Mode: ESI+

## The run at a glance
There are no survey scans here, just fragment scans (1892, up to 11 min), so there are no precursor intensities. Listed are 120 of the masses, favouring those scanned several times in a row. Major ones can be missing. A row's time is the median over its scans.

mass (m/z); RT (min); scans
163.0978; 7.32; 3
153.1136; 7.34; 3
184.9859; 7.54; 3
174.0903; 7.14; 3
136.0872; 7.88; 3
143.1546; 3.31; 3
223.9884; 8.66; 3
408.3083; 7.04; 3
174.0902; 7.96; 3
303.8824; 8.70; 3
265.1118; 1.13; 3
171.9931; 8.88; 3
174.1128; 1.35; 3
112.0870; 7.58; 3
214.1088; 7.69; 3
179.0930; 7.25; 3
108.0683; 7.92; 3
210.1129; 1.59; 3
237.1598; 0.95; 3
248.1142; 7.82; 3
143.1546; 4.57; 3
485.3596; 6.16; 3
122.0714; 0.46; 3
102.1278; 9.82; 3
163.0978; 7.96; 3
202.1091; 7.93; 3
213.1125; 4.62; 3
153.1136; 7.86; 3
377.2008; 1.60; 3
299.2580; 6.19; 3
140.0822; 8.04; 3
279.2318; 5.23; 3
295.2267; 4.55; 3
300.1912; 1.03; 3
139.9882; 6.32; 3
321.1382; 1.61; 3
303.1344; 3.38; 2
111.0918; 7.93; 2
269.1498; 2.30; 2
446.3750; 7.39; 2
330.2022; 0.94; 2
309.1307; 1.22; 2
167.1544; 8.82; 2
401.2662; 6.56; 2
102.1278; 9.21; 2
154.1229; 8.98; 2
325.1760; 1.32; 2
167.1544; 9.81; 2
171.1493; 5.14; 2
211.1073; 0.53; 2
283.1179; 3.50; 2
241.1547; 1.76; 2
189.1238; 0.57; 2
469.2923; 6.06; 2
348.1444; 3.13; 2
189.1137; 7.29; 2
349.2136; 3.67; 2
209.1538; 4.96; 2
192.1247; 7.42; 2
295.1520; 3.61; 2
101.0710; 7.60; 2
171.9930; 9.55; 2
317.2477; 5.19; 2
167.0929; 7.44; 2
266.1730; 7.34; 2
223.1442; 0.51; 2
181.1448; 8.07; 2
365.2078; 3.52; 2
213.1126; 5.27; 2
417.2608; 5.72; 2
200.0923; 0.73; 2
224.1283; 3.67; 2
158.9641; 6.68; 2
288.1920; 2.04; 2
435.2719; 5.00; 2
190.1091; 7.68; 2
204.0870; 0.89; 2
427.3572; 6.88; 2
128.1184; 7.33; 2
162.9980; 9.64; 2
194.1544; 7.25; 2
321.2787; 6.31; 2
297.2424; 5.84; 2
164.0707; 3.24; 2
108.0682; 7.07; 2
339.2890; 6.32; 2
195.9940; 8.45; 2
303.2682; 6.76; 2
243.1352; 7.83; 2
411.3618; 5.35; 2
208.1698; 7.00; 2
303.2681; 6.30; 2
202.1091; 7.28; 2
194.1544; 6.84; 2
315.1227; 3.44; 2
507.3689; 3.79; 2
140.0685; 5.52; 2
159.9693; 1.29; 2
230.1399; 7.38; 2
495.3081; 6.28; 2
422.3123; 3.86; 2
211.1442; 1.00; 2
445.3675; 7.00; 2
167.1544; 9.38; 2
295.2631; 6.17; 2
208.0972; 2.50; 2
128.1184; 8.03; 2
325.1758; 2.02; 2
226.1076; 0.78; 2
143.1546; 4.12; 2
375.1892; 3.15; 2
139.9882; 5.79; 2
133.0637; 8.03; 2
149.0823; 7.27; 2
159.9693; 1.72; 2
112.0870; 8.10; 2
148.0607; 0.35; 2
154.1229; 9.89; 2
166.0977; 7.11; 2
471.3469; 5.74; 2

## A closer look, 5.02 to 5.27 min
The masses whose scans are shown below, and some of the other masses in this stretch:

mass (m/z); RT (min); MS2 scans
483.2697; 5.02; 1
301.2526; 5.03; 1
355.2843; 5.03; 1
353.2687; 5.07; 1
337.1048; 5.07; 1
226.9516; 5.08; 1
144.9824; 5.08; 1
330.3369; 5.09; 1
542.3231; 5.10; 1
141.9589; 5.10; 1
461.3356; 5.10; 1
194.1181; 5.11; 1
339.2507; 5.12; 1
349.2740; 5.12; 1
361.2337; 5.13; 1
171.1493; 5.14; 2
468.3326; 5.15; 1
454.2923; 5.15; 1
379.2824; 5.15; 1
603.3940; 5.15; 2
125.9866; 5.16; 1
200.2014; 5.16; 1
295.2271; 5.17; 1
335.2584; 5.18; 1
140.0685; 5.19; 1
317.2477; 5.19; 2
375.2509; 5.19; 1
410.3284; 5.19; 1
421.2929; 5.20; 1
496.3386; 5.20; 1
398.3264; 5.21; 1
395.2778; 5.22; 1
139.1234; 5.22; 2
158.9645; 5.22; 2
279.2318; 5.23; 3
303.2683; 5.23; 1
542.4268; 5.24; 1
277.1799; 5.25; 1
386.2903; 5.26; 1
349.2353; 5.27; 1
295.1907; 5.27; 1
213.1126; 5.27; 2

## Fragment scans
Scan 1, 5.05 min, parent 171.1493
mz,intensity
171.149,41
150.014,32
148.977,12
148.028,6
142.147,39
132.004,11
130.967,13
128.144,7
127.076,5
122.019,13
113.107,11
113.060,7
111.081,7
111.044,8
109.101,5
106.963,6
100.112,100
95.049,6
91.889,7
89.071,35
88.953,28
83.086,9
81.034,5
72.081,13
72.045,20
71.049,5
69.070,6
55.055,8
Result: C9H19N2O+; most likely C9H18N2O as [M+H]+. No structure assigned.
Peak assignments: 55.055 = C4H7+ | 69.070 = C5H9+ | 71.049 = C4H7O+ | 72.045 = C3H6NO+ (loss of C6H13N) | 72.081 = C4H10N+ (loss of C5H9NO) | 81.034 = C5H5O+ | 83.086 = C6H11+ (loss of C3H8N2O) | 89.071 = C3H9N2O+ (loss of C6H10) | 100.112 = C6H14N+ (loss of C3H5NO) | 109.101 = C8H13+ (loss of CH6N2O) | 111.081 = C7H11O+ (loss of C2H8N2) | 113.107 = C6H13N2+ (loss of C3H6O) | 128.144 = C8H18N+ (loss of HNCO) | 171.149 = precursor

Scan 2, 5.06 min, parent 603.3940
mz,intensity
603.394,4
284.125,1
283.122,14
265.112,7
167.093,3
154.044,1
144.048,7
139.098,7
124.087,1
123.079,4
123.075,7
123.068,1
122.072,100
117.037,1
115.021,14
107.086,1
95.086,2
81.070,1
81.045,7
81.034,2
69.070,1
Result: Fragments with one fitting formula: 139.098 C6H11N4+, 122.072 C6H8N3+, 81.045 C4H5N2+. Formula: undetermined. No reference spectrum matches.

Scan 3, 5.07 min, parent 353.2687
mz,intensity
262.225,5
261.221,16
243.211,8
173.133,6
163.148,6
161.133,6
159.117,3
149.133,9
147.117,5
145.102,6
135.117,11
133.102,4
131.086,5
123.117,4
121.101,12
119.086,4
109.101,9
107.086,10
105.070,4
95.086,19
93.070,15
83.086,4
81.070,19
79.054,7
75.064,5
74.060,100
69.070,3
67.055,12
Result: C21H37O4+; most likely C21H36O4 as [M+H]+. No structure assigned. A better scan would help confirm this.
Peak assignments: 67.055 = C5H7+ | 79.054 = C6H7+ | 81.070 = C6H9+ | 83.086 = C6H11+ | 93.070 = C7H9+ | 95.086 = C7H11+ | 107.086 = C8H11+ | 109.101 = C8H13+ | 121.101 = C9H13+ | 131.086 = C10H11+ | 133.102 = C10H13+ | 135.117 = C10H15+ | 145.102 = C11H13+ | 147.117 = C11H15+ | 149.133 = C11H17+ | 161.133 = C12H17+ | 163.148 = C12H19+ | 173.133 = C13H17+ | 243.211 = C18H27+ | 261.221 = C18H29O+ (loss of C3H8O3)

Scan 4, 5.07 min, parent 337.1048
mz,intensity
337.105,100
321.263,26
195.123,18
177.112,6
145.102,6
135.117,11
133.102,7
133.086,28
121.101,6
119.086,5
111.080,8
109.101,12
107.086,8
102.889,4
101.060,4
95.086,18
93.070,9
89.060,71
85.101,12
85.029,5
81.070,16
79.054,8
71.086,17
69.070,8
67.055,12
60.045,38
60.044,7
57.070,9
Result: [M+Na]+ of C18H18O5, probably Diethylene glycol dibenzoate, O=C(OCCOCCOC(=O)c1ccccc1)c1ccccc1. This ion alone may not settle the call.
Peak assignments: 57.070 = C4H9+ | 67.055 = C5H7+ | 69.070 = C5H9+ | 71.086 = C5H11+ | 79.054 = C6H7+ from *c1ccccc1 | 81.070 = C6H9+ | 85.029 = C4H5O2+ | 85.101 = C6H13+ | 93.070 = C7H9+ | 95.086 = C7H11+ | 101.060 = C5H9O2+ | 107.086 = C8H11+ | 109.101 = C8H13+ | 111.080 = C7H11O+ | 119.086 = C9H11+ | 121.101 = C9H13+ | 133.102 = C10H13+ | 135.117 = C10H15+ | 145.102 = C11H13+ | 337.105 = precursor

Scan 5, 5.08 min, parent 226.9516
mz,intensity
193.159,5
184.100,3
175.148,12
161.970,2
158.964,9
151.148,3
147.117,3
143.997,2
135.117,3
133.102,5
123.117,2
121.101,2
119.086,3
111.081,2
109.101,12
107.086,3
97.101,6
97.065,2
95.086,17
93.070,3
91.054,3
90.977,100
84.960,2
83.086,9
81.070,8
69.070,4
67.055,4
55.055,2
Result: Likely salt cluster ion.

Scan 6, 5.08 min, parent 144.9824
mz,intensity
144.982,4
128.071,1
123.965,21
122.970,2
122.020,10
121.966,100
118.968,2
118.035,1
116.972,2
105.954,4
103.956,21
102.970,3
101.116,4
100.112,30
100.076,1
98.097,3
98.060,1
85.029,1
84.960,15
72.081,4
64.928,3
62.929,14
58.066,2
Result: Likely inorganic or metal-containing ion.

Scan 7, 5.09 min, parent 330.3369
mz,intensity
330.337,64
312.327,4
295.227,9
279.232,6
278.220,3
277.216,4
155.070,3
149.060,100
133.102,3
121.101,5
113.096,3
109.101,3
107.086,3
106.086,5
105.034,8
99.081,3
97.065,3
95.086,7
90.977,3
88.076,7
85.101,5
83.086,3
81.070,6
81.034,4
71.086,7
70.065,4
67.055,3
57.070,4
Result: C20H44NO2+; most likely C20H40O2 as [M+NH4]+. No structure assigned.

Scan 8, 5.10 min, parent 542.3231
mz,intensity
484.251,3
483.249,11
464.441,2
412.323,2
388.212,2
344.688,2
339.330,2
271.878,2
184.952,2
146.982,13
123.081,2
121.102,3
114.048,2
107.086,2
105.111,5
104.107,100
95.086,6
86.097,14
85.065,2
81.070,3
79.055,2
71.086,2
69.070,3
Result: C26H50NNaO7P+; most likely C26H50NO7P as [M+Na]+. No structure assigned. Class: Glycerophospholipids.
Peak assignments: 86.097 = C5H12N+ | 95.086 = C7H11+ | 104.107 = C5H14NO+ | 146.982 = C2H5NaO4P+ | 483.249 = C23H41NaO7P+ (loss of C3H9N)

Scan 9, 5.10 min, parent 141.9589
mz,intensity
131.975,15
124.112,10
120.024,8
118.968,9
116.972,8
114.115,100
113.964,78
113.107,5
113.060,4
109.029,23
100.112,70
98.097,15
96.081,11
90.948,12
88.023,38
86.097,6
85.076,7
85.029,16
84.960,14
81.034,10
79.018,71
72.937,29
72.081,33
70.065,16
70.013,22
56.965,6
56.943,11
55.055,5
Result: Likely inorganic or metal-containing ion. A better scan would help confirm this.

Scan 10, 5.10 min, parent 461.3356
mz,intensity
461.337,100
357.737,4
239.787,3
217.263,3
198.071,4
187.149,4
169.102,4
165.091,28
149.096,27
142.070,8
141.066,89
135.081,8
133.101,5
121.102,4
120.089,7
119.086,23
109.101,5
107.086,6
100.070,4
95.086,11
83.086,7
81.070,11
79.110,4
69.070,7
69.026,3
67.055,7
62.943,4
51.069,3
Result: Tentative composition C27H45N2O4+.
Peak assignments: 67.055 = C5H7+ | 69.070 = C5H9+ | 81.070 = C6H9+ | 83.086 = C6H11+ | 95.086 = C7H11+ | 107.086 = C8H11+ | 109.101 = C8H13+ | 119.086 = C9H11+ | 121.102 = C9H13+ | 133.101 = C10H13+ | 135.081 = C9H11O+ | 141.066 = C6H9N2O2+ | 149.096 = C10H13O+ | 165.091 = C10H13O2+ | 169.102 = C13H13+ | 187.149 = C14H19+ | 461.337 = precursor

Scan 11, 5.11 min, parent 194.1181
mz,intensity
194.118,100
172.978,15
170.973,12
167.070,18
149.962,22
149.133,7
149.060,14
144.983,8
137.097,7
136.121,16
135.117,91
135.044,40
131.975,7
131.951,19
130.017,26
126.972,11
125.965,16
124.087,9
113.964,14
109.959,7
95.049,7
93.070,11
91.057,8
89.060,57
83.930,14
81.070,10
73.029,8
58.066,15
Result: Tentative composition C11H16NO2+. A better scan would help confirm this.
Peak assignments: 58.066 = C3H8N+ | 73.029 = C3H5O2+ | 81.070 = C6H9+ | 93.070 = C7H9+ | 95.049 = C6H7O+ (loss of C5H9NO) | 135.044 = C8H7O2+ (loss of C3H9N) | 135.117 = C10H15+ (loss of CHNO2) | 137.097 = C9H13O+ (loss of C2H3NO) | 149.060 = C9H9O2+ (loss of C2H7N) | 194.118 = precursor
Possible structures (probability): (3-carboxyphenyl)methyl-trimethylazanium, C[N+](C)(C)Cc1cccc(C(=O)O)c1 as [M]+: 0.24 | (4-carboxyphenyl)methyl-trimethylazanium, C[N+](C)(C)Cc1ccc(C(=O)O)cc1 as [M]+: 0.13 | 1,3-Benzodioxolylbutanamine, CCC(N)Cc1ccc2c(c1)OCO2 as [M+H]+: 0.05 | none of these: 0.58

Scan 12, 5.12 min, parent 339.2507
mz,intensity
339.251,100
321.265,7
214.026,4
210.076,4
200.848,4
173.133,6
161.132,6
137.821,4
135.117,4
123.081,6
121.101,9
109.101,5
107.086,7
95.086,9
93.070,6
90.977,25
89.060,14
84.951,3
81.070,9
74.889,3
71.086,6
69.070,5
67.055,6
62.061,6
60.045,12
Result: Tentative composition C18H36NaO4+. A better scan would help confirm this.
Peak assignments: 67.055 = C5H7+ | 69.070 = C5H9+ | 71.086 = C5H11+ | 81.070 = C6H9+ | 93.070 = C7H9+ | 95.086 = C7H11+ | 107.086 = C8H11+ | 109.101 = C8H13+ | 121.101 = C9H13+ | 123.081 = C8H11O+ | 135.117 = C10H15+ | 161.132 = C12H17+ | 173.133 = C13H17+ | 339.251 = precursor

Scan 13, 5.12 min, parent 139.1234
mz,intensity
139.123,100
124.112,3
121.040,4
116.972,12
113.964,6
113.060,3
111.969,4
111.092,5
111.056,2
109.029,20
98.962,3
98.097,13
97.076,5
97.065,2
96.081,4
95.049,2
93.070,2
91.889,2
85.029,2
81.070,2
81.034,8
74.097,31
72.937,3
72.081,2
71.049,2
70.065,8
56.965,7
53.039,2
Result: Tentative composition C8H15N2+. A better scan would help confirm this.

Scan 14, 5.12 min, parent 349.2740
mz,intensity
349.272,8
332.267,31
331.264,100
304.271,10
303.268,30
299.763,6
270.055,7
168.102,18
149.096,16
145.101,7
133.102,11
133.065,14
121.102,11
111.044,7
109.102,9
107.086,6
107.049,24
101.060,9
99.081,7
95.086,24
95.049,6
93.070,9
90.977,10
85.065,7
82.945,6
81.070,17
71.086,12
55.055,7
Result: C22H37O3+; most likely C22H36O3 as [M+H]+. No structure assigned.
Peak assignments: 55.055 = C4H7+ | 71.086 = C5H11+ | 81.070 = C6H9+ | 85.065 = C5H9O+ | 93.070 = C7H9+ | 95.049 = C6H7O+ | 95.086 = C7H11+ | 99.081 = C6H11O+ | 101.060 = C5H9O2+ | 107.049 = C7H7O+ | 107.086 = C8H11+ | 109.102 = C8H13+ | 111.044 = C6H7O2+ | 121.102 = C9H13+ | 133.065 = C9H9O+ | 133.102 = C10H13+ | 145.101 = C11H13+ | 149.096 = C10H13O+ | 303.268 = C21H35O+ (loss of CH2O2) | 331.264 = C22H35O2+ (loss of H2O) | 349.272 = precursor

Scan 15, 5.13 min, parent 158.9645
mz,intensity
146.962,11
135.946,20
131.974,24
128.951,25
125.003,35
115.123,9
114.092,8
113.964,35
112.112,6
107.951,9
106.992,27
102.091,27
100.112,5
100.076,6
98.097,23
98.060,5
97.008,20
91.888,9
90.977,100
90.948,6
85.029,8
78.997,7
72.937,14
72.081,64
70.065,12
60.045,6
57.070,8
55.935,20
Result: Likely salt cluster ion. A better scan would help confirm this.

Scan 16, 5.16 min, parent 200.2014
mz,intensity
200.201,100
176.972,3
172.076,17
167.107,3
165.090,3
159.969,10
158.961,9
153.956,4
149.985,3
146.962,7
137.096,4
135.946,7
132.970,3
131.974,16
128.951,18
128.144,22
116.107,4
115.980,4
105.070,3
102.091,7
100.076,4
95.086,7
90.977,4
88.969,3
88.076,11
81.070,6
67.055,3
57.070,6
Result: Tentative composition C12H26NO+.

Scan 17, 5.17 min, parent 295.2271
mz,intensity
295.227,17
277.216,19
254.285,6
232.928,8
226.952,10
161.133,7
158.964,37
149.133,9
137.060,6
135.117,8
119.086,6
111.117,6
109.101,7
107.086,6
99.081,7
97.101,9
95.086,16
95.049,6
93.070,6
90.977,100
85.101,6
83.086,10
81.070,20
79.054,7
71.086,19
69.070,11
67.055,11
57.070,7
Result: C18H31O3+; most likely C18H30O3 as [M+H]+. No structure assigned. Much of the strong signal is not assigned to this ion.

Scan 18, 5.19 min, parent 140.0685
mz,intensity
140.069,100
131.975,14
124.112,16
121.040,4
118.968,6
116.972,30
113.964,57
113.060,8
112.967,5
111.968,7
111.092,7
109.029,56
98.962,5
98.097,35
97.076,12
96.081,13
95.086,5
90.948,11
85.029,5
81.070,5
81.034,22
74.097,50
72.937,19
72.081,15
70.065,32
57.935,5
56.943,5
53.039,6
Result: Fragments with one fitting formula: 72.081 C4H10N+, 70.065 C4H8N+. Possible markers: 70.065 (proline immonium). Formula: undetermined. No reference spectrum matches.

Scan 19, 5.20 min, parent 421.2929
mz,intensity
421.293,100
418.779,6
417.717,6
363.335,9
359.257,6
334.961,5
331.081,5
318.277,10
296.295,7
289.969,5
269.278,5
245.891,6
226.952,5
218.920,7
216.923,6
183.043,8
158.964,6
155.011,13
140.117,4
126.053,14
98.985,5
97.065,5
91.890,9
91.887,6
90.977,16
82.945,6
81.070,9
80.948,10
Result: Tentative composition C23H42NaO5+. This ion alone may not settle the call.

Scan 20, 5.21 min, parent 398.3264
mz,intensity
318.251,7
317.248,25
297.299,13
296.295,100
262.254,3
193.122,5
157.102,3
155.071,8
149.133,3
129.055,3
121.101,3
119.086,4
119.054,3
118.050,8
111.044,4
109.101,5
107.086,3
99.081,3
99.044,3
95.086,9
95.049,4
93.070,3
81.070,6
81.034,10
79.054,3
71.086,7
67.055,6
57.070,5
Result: Tentative composition C23H44NO4+.
Peak assignments: 57.070 = C4H9+ | 67.055 = C5H7+ | 71.086 = C5H11+ | 81.034 = C5H5O+ | 81.070 = C6H9+ | 95.086 = C7H11+ | 109.101 = C8H13+ | 111.044 = C6H7O2+ | 118.050 = C4H8NO3+ | 119.086 = C9H11+ | 155.071 = C8H11O3+ | 193.122 = C12H17O2+ | 296.295 = C19H38NO+ | 317.248 = C21H33O2+

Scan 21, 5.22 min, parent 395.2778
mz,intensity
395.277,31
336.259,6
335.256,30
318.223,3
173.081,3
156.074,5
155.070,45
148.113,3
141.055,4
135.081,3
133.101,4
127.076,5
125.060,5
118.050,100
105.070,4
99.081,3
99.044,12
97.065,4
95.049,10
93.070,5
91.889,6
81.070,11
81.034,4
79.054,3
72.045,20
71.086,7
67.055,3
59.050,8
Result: Tentative composition C21H40NaO5+.

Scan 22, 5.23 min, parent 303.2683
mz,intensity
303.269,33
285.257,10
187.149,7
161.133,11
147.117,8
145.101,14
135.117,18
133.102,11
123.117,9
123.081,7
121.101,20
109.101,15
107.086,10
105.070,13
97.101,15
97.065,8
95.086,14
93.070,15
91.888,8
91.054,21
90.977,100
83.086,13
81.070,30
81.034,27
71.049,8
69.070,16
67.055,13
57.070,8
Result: Ion formula C21H35O+; adduct and structure open.
Peak assignments: 57.070 = C4H9+ | 67.055 = C5H7+ | 69.070 = C5H9+ | 71.049 = C4H7O+ | 81.034 = C5H5O+ | 81.070 = C6H9+ | 83.086 = C6H11+ | 91.054 = C7H7+ | 93.070 = C7H9+ | 95.086 = C7H11+ | 97.065 = C6H9O+ | 97.101 = C7H13+ | 105.070 = C8H9+ | 107.086 = C8H11+ | 109.101 = C8H13+ | 121.101 = C9H13+ | 123.081 = C8H11O+ | 123.117 = C9H15+ | 133.102 = C10H13+ | 135.117 = C10H15+ | 145.101 = C11H13+ | 147.117 = C11H15+ | 161.133 = C12H17+ | 187.149 = C14H19+ | 285.257 = C21H33+ (loss of H2O) | 303.269 = precursor

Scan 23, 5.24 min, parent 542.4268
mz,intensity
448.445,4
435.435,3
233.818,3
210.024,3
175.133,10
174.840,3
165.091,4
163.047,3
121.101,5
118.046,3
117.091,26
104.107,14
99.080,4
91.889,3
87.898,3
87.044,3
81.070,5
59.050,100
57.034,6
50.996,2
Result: C27H60NO9+; most likely C27H56O9 as [M+NH4]+. No structure assigned. Class: Organooxygen compounds. A better scan would help confirm this.
Peak assignments: 57.034 = C3H5O+ | 59.050 = C3H7O+ | 81.070 = C6H9+ | 99.080 = C6H11O+ | 117.091 = C6H13O2+ | 121.101 = C9H13+ | 165.091 = C10H13O2+ | 175.133 = C9H19O3+
Possible structures for C27H56O9 [M+NH4]+ (probability): CCCOC(C)COC(C)COC(C)COC(C)COC(C)COC(C)COC(C)COC(C)CO: 0.19 | CC(O)COC(C)COC(C)COC(C)COC(C)COC(C)COC(C)COC(C)COC(C)C (in silico): 0.14 | none of these: 0.67

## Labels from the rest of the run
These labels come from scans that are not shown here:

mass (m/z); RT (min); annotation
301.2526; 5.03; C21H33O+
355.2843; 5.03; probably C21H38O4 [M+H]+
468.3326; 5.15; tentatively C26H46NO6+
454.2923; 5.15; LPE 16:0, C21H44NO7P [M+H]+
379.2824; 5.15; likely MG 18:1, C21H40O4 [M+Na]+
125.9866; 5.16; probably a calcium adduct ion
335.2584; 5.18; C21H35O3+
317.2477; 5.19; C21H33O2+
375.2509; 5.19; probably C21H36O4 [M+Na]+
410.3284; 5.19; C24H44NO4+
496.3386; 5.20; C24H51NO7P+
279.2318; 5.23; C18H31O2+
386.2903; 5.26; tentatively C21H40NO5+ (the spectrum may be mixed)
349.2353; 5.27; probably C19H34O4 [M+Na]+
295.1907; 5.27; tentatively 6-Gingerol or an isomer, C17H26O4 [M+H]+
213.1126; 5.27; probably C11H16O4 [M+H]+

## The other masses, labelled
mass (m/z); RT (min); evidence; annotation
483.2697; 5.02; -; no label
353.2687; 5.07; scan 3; probably C21H36O4 [M+H]+
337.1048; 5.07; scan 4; likely Diethylene glycol dibenzoate, C18H18O5 [M+Na]+, usually a lab contaminant
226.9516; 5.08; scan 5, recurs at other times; probably a salt cluster ion (perhaps background, or a peak's tail)
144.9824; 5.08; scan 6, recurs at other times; probably an inorganic or metal-containing ion (perhaps background, or a peak's tail)
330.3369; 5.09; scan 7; probably C20H40O2 [M+NH4]+
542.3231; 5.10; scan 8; probably C26H50NO7P [M+Na]+
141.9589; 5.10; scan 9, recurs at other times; probably an inorganic or metal-containing ion (perhaps background, or a peak's tail)
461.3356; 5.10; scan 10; tentatively C27H45N2O4+
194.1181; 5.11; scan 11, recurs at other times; tentatively C11H16NO2+ (perhaps background, or a peak's tail)
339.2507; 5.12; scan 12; tentatively C18H36NaO4+
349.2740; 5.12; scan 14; probably C22H36O3 [M+H]+
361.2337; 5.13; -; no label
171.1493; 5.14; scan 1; probably C9H18N2O [M+H]+
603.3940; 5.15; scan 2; no label
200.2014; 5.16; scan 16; tentatively C12H26NO+
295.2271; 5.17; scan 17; probably C18H30O3 [M+H]+ (the spectrum may be mixed)
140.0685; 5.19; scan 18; no label
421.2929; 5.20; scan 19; tentatively C23H42NaO5+
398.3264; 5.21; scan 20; tentatively C23H44NO4+
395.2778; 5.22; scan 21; tentatively C21H40NaO5+
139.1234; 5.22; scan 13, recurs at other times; tentatively C8H15N2+ (perhaps background, or a peak's tail)
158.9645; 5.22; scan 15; probably a salt cluster ion
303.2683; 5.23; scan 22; C21H35O+
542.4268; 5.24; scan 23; probably C27H56O9 [M+NH4]+
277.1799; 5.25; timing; probably [M+H-H2O]+ of the molecule that gives 295.1907 (tentatively 6-Gingerol or an isomer)

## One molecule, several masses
- At 5.27 min, 2 masses probably come from one molecule, tentatively 6-Gingerol or an isomer (C17H26O4): 295.1907 [M+H]+ and 277.1799 [M+H-H2O]+.